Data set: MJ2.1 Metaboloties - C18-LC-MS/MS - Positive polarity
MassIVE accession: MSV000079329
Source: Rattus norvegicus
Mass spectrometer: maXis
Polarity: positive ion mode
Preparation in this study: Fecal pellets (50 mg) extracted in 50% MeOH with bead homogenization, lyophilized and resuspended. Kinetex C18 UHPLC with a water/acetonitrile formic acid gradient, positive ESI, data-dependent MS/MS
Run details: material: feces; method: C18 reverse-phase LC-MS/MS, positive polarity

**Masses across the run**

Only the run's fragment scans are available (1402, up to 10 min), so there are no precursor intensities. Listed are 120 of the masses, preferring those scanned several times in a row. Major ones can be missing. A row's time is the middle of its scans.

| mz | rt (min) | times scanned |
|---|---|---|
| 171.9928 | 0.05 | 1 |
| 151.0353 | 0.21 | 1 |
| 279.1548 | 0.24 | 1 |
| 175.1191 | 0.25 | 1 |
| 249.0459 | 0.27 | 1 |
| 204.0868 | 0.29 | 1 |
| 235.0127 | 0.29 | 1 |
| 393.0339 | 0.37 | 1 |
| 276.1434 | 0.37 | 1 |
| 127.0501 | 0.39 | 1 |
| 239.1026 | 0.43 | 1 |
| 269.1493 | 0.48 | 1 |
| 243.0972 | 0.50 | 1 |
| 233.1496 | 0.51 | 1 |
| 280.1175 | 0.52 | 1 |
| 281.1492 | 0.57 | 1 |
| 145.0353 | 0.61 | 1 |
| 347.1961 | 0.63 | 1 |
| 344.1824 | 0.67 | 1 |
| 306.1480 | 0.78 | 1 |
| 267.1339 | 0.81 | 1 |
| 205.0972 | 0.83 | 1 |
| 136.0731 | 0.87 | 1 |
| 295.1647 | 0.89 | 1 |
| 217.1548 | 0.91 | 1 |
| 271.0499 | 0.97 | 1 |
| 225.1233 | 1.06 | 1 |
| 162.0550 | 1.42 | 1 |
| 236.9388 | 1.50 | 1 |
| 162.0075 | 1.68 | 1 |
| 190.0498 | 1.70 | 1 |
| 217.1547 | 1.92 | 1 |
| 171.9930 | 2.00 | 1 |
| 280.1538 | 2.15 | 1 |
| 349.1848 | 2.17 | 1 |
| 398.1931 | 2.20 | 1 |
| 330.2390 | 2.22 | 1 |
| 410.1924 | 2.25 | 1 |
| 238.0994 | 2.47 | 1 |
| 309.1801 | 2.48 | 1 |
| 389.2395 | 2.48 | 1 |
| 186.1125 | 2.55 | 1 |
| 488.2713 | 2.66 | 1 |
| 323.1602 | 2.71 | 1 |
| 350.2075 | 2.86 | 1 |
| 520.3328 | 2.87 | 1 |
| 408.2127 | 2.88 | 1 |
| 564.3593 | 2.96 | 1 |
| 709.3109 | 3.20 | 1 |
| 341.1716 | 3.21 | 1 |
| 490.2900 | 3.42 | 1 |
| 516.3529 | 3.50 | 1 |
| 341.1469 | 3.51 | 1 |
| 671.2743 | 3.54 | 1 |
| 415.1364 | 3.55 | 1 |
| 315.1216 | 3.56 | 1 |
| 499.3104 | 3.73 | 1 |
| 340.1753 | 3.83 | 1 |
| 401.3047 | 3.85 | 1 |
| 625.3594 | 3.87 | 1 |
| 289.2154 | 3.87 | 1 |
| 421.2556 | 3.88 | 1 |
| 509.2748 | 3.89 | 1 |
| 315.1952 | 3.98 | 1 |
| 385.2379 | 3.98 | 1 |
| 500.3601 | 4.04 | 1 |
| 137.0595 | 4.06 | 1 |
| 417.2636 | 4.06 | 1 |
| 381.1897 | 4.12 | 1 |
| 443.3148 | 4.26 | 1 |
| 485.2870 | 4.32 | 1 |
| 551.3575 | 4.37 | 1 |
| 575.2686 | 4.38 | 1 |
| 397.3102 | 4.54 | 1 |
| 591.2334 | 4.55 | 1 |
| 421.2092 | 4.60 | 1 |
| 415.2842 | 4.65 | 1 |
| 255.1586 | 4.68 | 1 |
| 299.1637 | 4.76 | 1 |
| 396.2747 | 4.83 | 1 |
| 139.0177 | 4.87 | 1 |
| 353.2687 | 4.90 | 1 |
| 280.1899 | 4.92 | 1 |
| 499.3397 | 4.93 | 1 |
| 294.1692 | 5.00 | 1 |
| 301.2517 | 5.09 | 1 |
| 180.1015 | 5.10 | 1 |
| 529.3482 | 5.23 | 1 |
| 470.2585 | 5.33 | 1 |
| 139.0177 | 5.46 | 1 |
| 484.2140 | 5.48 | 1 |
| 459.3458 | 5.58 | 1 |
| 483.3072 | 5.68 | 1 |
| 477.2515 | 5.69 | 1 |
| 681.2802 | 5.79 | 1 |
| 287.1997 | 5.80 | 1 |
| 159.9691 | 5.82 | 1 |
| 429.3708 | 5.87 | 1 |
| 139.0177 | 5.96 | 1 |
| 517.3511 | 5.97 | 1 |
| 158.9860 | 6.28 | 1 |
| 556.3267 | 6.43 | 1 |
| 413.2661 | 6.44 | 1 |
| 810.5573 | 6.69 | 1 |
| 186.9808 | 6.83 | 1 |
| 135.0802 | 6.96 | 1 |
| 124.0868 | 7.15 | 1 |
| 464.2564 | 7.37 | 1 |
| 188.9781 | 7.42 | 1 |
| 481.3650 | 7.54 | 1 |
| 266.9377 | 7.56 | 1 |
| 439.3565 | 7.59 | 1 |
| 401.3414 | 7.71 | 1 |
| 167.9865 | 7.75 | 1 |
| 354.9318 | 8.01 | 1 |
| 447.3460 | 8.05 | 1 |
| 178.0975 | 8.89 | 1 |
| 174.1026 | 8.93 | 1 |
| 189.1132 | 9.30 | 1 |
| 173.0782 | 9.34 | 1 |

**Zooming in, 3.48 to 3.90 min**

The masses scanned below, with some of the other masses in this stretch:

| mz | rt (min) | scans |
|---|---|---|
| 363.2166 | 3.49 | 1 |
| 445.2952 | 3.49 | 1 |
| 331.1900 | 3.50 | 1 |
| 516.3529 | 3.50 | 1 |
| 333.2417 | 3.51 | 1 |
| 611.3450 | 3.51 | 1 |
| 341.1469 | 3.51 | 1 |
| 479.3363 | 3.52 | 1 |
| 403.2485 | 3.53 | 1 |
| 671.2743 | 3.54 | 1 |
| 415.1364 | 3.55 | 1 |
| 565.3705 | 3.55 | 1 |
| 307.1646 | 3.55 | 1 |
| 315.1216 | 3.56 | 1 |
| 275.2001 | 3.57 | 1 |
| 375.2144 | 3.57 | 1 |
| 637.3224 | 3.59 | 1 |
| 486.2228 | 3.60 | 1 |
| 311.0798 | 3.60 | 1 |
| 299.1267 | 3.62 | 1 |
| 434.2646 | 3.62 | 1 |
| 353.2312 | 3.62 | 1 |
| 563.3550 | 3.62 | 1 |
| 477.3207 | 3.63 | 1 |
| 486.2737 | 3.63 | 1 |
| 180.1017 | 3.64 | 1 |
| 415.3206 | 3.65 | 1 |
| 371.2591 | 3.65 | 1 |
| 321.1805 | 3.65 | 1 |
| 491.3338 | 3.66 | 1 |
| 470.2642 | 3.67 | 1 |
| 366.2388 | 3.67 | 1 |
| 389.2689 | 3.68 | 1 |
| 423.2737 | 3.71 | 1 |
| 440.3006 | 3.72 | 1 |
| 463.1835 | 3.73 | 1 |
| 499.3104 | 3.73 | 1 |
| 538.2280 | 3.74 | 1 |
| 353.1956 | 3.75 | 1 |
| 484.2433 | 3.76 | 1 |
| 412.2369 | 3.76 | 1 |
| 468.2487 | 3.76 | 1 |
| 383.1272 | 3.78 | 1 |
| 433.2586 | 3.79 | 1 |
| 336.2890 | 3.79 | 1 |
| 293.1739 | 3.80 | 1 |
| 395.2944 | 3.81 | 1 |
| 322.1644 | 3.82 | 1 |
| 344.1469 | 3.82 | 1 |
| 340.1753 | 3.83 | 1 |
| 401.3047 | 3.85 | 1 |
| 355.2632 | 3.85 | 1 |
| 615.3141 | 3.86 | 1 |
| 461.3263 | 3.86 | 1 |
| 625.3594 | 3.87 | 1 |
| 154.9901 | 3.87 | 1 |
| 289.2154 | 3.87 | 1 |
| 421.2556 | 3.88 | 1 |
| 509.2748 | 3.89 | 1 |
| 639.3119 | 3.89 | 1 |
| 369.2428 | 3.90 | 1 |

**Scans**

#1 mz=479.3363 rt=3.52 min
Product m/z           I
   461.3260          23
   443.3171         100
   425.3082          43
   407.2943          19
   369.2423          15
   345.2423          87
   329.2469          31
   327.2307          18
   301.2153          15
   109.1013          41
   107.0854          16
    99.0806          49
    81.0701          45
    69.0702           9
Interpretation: Ion formula C28H47O6+; adduct and structure open. (p = 0.99). Class: Steroids and steroid derivatives.
Peaks:
69.0702 C5H9+
81.0701 C6H9+
99.0806 C6H11O+
107.0854 C8H11+
109.1013 C8H13+
301.2153 C20H29O2+
329.2469 C22H33O2+
345.2423 C22H33O3+
407.2943 C28H39O2+
443.3171 C28H43O4+
461.3260 C28H45O5+

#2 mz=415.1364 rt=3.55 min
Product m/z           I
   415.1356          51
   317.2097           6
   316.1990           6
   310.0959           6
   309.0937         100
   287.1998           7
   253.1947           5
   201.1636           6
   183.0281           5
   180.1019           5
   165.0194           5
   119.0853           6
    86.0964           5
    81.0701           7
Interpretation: Best ion formula, uncertain: C20H24NaO8+. (p = 0.80).
Peaks:
81.0701 C6H9+
119.0853 C9H11+
183.0281 C8H7O5+
201.1636 C15H21+
309.0937 C13H18NaO7+
415.1356 precursor

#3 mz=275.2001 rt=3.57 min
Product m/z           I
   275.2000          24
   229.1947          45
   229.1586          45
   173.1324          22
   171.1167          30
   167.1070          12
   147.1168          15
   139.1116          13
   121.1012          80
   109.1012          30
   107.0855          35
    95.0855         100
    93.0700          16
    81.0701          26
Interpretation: Ion formula C18H27O2+; adduct and structure open. (p = 1.00).
Peaks:
81.0701 C6H9+
93.0700 C7H9+
95.0855 C7H11+
107.0855 C8H11+
109.1012 C8H13+
121.1012 C9H13+
139.1116 C9H15O+
147.1168 C11H15+
167.1070 C10H15O2+
171.1167 C13H15+
173.1324 C13H17+
229.1586 C16H21O+
229.1947 C17H25+
275.2000 precursor

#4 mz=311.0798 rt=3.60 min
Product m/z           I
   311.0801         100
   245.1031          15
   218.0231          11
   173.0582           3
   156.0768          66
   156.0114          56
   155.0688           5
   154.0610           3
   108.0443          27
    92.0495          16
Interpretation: [M+H]+ of Sulfadimethoxine (C12H14N4O4S); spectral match. COc1cc(NS(=O)(=O)c2ccc(N)cc2)nc(OC)n1 The spectrum does not separate it from Sulfadoxine (COc1ncnc(NS(=O)(=O)c2ccc(N)cc2)c1OC). Belongs to Benzene and substituted derivatives.
Peaks:
92.0495 C6H6N+
108.0443 C6H6NO+
154.0610 C6H8N3O2+
156.0114 C6H6NO2S+
156.0768 C6H10N3O2+
218.0231 C6H8N3O4S+
245.1031 C12H13N4O2+
311.0801 precursor

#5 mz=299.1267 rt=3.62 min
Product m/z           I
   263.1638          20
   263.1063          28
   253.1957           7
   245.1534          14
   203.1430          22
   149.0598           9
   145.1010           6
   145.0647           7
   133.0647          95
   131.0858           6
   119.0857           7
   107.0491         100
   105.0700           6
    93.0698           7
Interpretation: [M+H]+ of C18H18O4. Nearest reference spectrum Enterolactone, O=C1OCC(Cc2cccc(O)c2)C1Cc1cccc(O)c1; the fit is partial, so an isomer is as likely. Belongs to Furanoid lignans.
Peaks:
105.0700 C8H9+
107.0491 C7H7O+
133.0647 C9H9O+
145.0647 C10H9O+
149.0598 C9H9O2+
263.1063 C18H15O2+

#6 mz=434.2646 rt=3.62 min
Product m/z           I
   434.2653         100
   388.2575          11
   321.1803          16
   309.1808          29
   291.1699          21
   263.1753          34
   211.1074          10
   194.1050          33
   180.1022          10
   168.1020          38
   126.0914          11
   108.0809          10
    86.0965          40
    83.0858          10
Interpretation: Ion formula C23H36N3O5+; adduct and structure open. (p = 0.93).
Peaks:
83.0858 C6H11+
86.0965 C5H12N+
108.0809 C7H10N+
126.0914 C7H12NO+
168.1020 C9H14NO2+
180.1022 C10H14NO2+
194.1050 C10H14N2O2+•
211.1074 C10H15N2O3+
263.1753 C15H23N2O2+
291.1699 C16H23N2O3+
309.1808 C16H25N2O4+
321.1803 C17H25N2O4+
388.2575 C22H34N3O3+
434.2653 precursor

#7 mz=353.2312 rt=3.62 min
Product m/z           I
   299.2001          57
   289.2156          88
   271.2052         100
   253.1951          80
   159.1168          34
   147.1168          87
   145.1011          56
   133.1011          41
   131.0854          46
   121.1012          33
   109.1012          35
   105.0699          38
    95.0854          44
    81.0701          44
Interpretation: Ion formula C20H33O5+; adduct and structure open. (p = 0.97).
Peaks:
81.0701 C6H9+
95.0854 C7H11+
105.0699 C8H9+
109.1012 C8H13+
121.1012 C9H13+
131.0854 C10H11+
133.1011 C10H13+
145.1011 C11H13+
147.1168 C11H15+
159.1168 C12H15+
253.1951 C19H25+
271.2052 C19H27O+
289.2156 C19H29O2+
299.2001 C20H27O2+

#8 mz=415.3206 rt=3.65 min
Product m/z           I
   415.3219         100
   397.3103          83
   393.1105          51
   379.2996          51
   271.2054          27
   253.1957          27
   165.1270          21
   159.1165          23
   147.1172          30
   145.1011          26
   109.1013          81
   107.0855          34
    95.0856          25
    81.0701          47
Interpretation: Ion formula C27H43O3+; adduct and structure open. (p = 0.99). Class: Steroids and steroid derivatives.
Peaks:
81.0701 C6H9+
95.0856 C7H11+
107.0855 C8H11+
109.1013 C8H13+
145.1011 C11H13+
147.1172 C11H15+
159.1165 C12H15+
165.1270 C11H17O+
253.1957 C19H25+
271.2054 C19H27O+
379.2996 C27H39O+
397.3103 C27H41O2+
415.3219 precursor

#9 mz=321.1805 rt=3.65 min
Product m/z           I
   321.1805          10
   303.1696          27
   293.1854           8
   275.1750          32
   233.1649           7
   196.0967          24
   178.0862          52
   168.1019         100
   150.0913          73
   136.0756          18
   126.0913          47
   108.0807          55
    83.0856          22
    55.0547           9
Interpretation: Ion formula C17H25N2O4+; adduct and structure open. (p = 1.00).
Peaks:
55.0547 C4H7+
83.0856 C6H11+
108.0807 C7H10N+
126.0913 C7H12NO+
136.0756 C8H10NO+
150.0913 C9H12NO+
168.1019 C9H14NO2+
178.0862 C10H12NO2+
196.0967 C10H14NO3+
233.1649 C14H21N2O+
275.1750 C16H23N2O2+
293.1854 C16H25N2O3+
303.1696 C17H23N2O3+
321.1805 precursor

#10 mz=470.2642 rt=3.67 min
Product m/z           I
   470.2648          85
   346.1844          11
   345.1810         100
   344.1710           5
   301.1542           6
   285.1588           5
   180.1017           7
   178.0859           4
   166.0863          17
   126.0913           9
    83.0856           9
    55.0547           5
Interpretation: Ion formula C26H36N3O5+; adduct and structure open. May be an in-source fragment. (p = 0.90).
Peaks:
55.0547 C4H7+
83.0856 C6H11+
126.0913 C7H12NO+
166.0863 C9H12NO2+
178.0859 C10H12NO2+
180.1017 C10H14NO2+
285.1588 C17H21N2O2+
301.1542 C17H21N2O3+
345.1810 C19H25N2O4+
470.2648 precursor

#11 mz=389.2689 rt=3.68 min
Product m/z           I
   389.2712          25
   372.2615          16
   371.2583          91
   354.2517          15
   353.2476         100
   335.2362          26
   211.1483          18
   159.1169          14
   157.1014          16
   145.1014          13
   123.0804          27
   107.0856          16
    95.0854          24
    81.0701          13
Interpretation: Ion formula C24H37O4+; adduct and structure open. (p = 1.00). Class: Steroids and steroid derivatives.
Peaks:
81.0701 C6H9+
95.0854 C7H11+
107.0856 C8H11+
123.0804 C8H11O+
145.1014 C11H13+
157.1014 C12H13+
159.1169 C12H15+
211.1483 C16H19+
335.2362 C24H31O+
353.2476 C24H33O2+
371.2583 C24H35O3+
389.2712 precursor

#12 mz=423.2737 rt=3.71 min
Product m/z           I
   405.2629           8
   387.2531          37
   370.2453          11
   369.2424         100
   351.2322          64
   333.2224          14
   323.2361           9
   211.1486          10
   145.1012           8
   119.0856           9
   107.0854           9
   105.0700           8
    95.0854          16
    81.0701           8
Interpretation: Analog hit: a known compound | CC(CCC(=O)O)C1CCC2C3C(=O)C(O)C4CC(O)CCC4(C)C3CCC12C | [M+H]+ | delta +15.9949 | +O. That gives C24H38O6 ([M+H]+). The formula is firmer than the structure.
Peaks:
81.0701 C6H9+
95.0854 C7H11+
105.0700 C8H9+
107.0854 C8H11+
119.0856 C9H11+
145.1012 C11H13+
211.1486 C16H19+
323.2361 C23H31O+
333.2224 C24H29O+
351.2322 C24H31O2+
369.2424 C24H33O3+
387.2531 C24H35O4+
405.2629 C24H37O5+

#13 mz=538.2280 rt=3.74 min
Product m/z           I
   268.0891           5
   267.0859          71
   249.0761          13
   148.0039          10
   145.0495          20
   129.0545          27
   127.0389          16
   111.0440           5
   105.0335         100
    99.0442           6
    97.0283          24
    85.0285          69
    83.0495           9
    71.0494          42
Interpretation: C26H36NO11+; most likely C26H32O11 as [M+NH4]+. No structure assigned. (p = 0.99).
Peaks:
71.0494 C4H7O+
83.0495 C5H7O+
85.0285 C4H5O2+
97.0283 C5H5O2+
99.0442 C5H7O2+
105.0335 C7H5O+
111.0440 C6H7O2+
127.0389 C6H7O3+
129.0545 C6H9O3+
145.0495 C6H9O4+
249.0761 C13H13O5+
267.0859 C13H15O6+

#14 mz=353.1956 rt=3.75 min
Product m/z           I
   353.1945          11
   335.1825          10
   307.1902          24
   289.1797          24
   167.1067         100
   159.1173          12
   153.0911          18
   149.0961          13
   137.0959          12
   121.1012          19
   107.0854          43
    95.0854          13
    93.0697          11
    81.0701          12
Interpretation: Ion formula C19H29O6+; adduct and structure open. (p = 0.97).
Peaks:
81.0701 C6H9+
93.0697 C7H9+
95.0854 C7H11+
107.0854 C8H11+
121.1012 C9H13+
137.0959 C9H13O+
149.0961 C10H13O+
153.0911 C9H13O2+
159.1173 C12H15+
167.1067 C10H15O2+
289.1797 C18H25O3+
307.1902 C18H27O4+
353.1945 precursor

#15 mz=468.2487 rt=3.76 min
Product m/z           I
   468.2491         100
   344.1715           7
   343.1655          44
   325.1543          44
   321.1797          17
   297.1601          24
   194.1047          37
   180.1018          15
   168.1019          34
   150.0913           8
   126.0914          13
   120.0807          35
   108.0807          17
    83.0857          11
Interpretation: Best ion formula, uncertain: C26H34N3O5+. (p = 0.77).
Peaks:
83.0857 C6H11+
108.0807 C7H10N+
120.0807 C8H10N+
126.0914 C7H12NO+
150.0913 C9H12NO+
168.1019 C9H14NO2+
180.1018 C10H14NO2+
194.1047 C10H14N2O2+•
297.1601 C18H21N2O2+
321.1797 C17H25N2O4+
325.1543 C19H21N2O3+
343.1655 C19H23N2O4+
468.2491 precursor

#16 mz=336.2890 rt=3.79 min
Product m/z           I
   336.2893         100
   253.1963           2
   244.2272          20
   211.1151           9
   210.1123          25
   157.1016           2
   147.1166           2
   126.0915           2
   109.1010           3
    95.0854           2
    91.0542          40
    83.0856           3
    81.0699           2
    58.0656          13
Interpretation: C21H38NO2+; most likely C21H38NO2 as [M]+. No structure assigned. (p = 0.93). Class: Benzene and substituted derivatives.
Peaks:
58.0656 C3H8N+
81.0699 C6H9+
83.0856 C6H11+
91.0542 C7H7+
95.0854 C7H11+
109.1010 C8H13+
126.0915 C7H12NO+
147.1166 C11H15+
157.1016 C12H13+
244.2272 C14H30NO2+
336.2893 precursor
Structure candidates for C21H38NO2 [M]+, most likely first:
C[N+](C)(CCCCCCCCCCC(O)CO)Cc1ccccc1 (in silico) 21%
something else 79%

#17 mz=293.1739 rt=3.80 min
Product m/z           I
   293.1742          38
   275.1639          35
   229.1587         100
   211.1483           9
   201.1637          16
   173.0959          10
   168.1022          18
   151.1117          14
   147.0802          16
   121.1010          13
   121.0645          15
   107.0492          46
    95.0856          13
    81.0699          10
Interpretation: Ion formula C17H25O4+; adduct and structure open. (p = 1.00).
Peaks:
81.0699 C6H9+
95.0856 C7H11+
107.0492 C7H7O+
121.0645 C8H9O+
121.1010 C9H13+
147.0802 C10H11O+
151.1117 C10H15O+
173.0959 C12H13O+
201.1637 C15H21+
211.1483 C16H19+
229.1587 C16H21O+
275.1639 C17H23O3+
293.1742 precursor

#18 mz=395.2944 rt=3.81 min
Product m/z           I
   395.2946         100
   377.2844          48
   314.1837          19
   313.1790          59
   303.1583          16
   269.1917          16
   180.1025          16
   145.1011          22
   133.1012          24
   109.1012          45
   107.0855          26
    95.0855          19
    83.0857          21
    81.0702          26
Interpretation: Precursor loses H2O to 377.2844. By mass alone: 145.1011 C11H13+, 133.1012 C10H13+, 109.1012 C8H13+, 107.0855 C8H11+, 95.0855 C7H11+, 83.0857 C6H11+, 81.0702 C6H9+. Formula: undetermined. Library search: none.

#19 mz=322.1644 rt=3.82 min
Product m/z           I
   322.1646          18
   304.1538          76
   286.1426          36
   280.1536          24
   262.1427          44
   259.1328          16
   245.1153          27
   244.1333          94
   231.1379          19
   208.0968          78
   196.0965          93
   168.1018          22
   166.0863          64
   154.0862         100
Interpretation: C17H24NO5+; most likely C17H23NO5 as [M+H]+. No structure assigned. (p = 0.72).
Peaks:
154.0862 C8H12NO2+
166.0863 C9H12NO2+
168.1018 C9H14NO2+
196.0965 C10H14NO3+
208.0968 C11H14NO3+
231.1379 C15H19O2+
244.1333 C15H18NO2+
259.1328 C16H19O3+
262.1427 C15H20NO3+
280.1536 C15H22NO4+
286.1426 C17H20NO3+
304.1538 C17H22NO4+
322.1646 precursor

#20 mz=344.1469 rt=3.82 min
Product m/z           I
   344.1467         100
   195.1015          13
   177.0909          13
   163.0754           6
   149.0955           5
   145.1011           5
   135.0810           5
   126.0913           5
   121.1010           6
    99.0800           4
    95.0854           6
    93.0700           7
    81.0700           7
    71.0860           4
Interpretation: Comes out with scan 19, and the two masses fit one molecule, C17H23NO5, as [M+H]+ there and [M+Na]+ here. The ion is then C17H23NNaO5+.
Peaks:
71.0860 C5H11+
81.0700 C6H9+
93.0700 C7H9+
95.0854 C7H11+
99.0800 C6H11O+
121.1010 C9H13+
126.0913 C7H12NO+
135.0810 C9H11O+
145.1011 C11H13+
149.0955 C10H13O+
163.0754 C10H11O2+
177.0909 C11H13O2+
195.1015 C11H15O3+
344.1467 precursor

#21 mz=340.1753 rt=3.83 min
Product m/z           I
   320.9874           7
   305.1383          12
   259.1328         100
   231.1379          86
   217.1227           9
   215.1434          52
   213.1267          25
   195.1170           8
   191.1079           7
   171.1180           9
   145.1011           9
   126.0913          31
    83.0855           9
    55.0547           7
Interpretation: Ion formula C17H26NO6+; adduct and structure open. (p = 0.99).
Peaks:
55.0547 C4H7+
83.0855 C6H11+
145.1011 C11H13+
195.1170 C15H15+
213.1267 C15H17O+
215.1434 C15H19O+
217.1227 C14H17O2+
231.1379 C15H19O2+
259.1328 C16H19O3+
305.1383 C17H21O5+

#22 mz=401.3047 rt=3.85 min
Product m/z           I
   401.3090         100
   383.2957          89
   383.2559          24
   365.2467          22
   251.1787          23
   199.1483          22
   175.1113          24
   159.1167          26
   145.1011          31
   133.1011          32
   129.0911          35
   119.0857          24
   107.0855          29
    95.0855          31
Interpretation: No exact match. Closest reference: Muricholic acid, CC(CCC(=O)O)C1CCC2C3C(O)C(O)C4CC(O)CCC4(C)C3CCC12C ([M+H-2H2O]+ 373.2737), shifted by +28.0313 (+C2H4). That gives C26H41O3+. Treat the relationship as a lead only.
Peaks:
95.0855 C7H11+
107.0855 C8H11+
119.0857 C9H11+
129.0911 C7H13O2+
133.1011 C10H13+
145.1011 C11H13+
159.1167 C12H15+
175.1113 C12H15O+
199.1483 C15H19+
383.2957 C26H39O2+
401.3090 precursor

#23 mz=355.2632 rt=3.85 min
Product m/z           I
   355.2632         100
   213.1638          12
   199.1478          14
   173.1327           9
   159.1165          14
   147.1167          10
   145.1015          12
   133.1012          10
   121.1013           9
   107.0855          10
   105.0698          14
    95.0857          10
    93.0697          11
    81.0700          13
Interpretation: Ion formula C24H35O2+; adduct and structure open. (p = 1.00). Class: Steroids and steroid derivatives.
Peaks:
81.0700 C6H9+
93.0697 C7H9+
95.0857 C7H11+
105.0698 C8H9+
107.0855 C8H11+
121.1013 C9H13+
133.1012 C10H13+
145.1015 C11H13+
147.1167 C11H15+
159.1165 C12H15+
173.1327 C13H17+
199.1478 C15H19+
213.1638 C16H21+
355.2632 precursor

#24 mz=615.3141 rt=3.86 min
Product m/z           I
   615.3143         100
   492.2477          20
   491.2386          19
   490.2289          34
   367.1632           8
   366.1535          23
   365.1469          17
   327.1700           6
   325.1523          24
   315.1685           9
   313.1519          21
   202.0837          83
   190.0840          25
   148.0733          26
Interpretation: Tentatively Urobilinogen, CCC1=C(C)C(Cc2[nH]c(Cc3[nH]c(CC4NC(=O)C(C)=C4CC)c(C)c3CCC(=O)O)c(CCC(=O)O)c2C)NC1=O (C33H44N4O6, [M+Na]+). (p = 0.67). Class: Tetrapyrroles and derivatives.
Peaks:
148.0733 C7H11NNaO+
190.0840 C9H13NNaO2+
202.0837 C10H13NNaO2+
315.1685 C16H24N2NaO3+
327.1700 C19H23N2O3+
490.2289 C26H33N3NaO5+
615.3143 precursor
Structure candidates for C33H44N4O6 [M+Na]+, most likely first:
Urobilinogen, CCC1=C(C)C(Cc2[nH]c(Cc3[nH]c(CC4NC(=O)C(C)=C4CC)c(C)c3CCC(=O)O)c(CCC(=O)O)c2C)NC1=O 67%
CCC1=C(C)C(Cc2[nH]c(Cc3[nH]c(CC4NC(=O)C(CC)=C4C)c(C)c3CCC(=O)O)c(CCC(=O)O)c2C)NC1=O 8%
something else 25%

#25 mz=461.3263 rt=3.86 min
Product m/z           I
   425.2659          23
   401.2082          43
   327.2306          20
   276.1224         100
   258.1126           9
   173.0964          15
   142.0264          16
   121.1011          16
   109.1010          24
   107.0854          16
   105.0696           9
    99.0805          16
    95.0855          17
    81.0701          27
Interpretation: Ion formula C28H45O5+; adduct and structure open. (p = 0.98). Class: Steroids and steroid derivatives. This scan alone may not settle the call.
Peaks:
81.0701 C6H9+
95.0855 C7H11+
99.0805 C6H11O+
105.0696 C8H9+
107.0854 C8H11+
109.1010 C8H13+
121.1011 C9H13+
142.0264 C6H6O4+•
173.0964 C12H13O+
327.2306 C22H31O2+

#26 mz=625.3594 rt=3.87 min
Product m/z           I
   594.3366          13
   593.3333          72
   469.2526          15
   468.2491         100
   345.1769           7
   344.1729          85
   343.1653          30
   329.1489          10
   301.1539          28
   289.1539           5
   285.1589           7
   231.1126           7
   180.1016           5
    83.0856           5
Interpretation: C34H49N4O7+; most likely C34H48N4O7 as [M+H]+. No structure assigned. (p = 0.98). Class: Tetrapyrroles and derivatives.
Peaks:
83.0856 C6H11+
180.1016 C10H14NO2+
231.1126 C13H15N2O2+
285.1589 C17H21N2O2+
289.1539 C16H21N2O3+
301.1539 C17H21N2O3+
329.1489 C18H21N2O4+
343.1653 C19H23N2O4+
344.1729 C19H24N2O4+•
468.2491 C26H34N3O5+
593.3333 C33H45N4O6+

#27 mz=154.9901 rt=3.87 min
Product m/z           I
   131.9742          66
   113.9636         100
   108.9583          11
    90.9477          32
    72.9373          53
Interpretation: Reads as inorganic or metal-containing ion. (p = 0.80)

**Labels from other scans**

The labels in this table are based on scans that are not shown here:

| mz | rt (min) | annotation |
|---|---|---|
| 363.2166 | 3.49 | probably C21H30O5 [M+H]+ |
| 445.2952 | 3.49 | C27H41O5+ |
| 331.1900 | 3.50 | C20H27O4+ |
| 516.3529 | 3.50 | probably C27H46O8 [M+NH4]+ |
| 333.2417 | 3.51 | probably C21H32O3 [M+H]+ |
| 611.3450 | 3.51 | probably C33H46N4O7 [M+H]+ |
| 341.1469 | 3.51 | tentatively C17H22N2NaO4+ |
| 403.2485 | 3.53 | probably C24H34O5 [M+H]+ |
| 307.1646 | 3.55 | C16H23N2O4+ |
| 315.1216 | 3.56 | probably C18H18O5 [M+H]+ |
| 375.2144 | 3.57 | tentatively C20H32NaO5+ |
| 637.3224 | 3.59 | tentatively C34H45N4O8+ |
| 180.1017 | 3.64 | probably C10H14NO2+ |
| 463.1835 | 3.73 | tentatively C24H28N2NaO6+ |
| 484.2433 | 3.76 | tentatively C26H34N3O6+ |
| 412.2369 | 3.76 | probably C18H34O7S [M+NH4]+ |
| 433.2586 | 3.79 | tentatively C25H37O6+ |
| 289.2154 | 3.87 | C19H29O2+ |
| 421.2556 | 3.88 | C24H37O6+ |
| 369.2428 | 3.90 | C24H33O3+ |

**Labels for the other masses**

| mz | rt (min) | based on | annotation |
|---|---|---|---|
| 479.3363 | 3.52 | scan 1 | C28H47O6+ |
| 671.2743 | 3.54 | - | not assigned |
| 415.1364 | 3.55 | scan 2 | tentatively C20H24NaO8+ |
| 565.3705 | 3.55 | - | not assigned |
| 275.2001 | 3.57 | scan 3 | C18H27O2+ |
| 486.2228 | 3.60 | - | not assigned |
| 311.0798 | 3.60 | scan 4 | putatively Sulfadimethoxine or an isomer, C12H14N4O4S [M+H]+, often an added standard |
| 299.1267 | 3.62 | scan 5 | tentatively Enterolactone or an isomer, C18H18O4 [M+H]+ |
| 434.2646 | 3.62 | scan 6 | C23H36N3O5+ |
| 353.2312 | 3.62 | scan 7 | C20H33O5+ |
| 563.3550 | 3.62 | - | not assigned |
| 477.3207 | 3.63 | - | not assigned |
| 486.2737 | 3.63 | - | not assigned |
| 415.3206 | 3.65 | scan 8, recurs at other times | C27H43O3+ (perhaps background, or a peak's tail) |
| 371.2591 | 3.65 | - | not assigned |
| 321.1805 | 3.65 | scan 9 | C17H25N2O4+ |
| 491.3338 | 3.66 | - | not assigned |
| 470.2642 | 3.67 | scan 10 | probably C26H36N3O5+ |
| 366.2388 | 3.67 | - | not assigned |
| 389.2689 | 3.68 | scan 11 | C24H37O4+ |
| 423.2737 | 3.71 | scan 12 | probably C24H38O6 [M+H]+ |
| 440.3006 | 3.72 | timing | probably [M+NH4]+ of the molecule that gives 423.2737 (C24H38O6) |
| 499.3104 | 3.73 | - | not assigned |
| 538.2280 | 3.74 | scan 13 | probably C26H32O11 [M+NH4]+ |
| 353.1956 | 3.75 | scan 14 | C19H29O6+ |
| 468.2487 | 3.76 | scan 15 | tentatively C26H34N3O5+ |
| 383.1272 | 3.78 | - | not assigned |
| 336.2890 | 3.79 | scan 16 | probably C21H38NO2 [M]+ |
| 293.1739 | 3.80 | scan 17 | C17H25O4+ |
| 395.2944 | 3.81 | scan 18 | not assigned |
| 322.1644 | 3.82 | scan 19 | probably C17H23NO5 [M+H]+ |
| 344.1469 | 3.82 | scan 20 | probably C17H23NNaO5+ |
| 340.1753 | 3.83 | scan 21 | C17H26NO6+ |
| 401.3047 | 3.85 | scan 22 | C26H41O3+ |
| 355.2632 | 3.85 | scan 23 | C24H35O2+ |
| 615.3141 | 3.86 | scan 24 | tentatively Urobilinogen, C33H44N4O6 [M+Na]+ |
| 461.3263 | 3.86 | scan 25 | probably C28H45O5+ |
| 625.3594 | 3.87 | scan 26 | probably C34H48N4O7 [M+H]+ |
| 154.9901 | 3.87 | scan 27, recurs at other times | probably an inorganic or metal-containing ion (perhaps background, or a peak's tail) |
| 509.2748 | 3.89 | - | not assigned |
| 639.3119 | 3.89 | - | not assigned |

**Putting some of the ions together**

- At 3.71 min, 2 masses probably come from one molecule, C24H38O6: 423.2737 [M+H]+ and 440.3006 [M+NH4]+.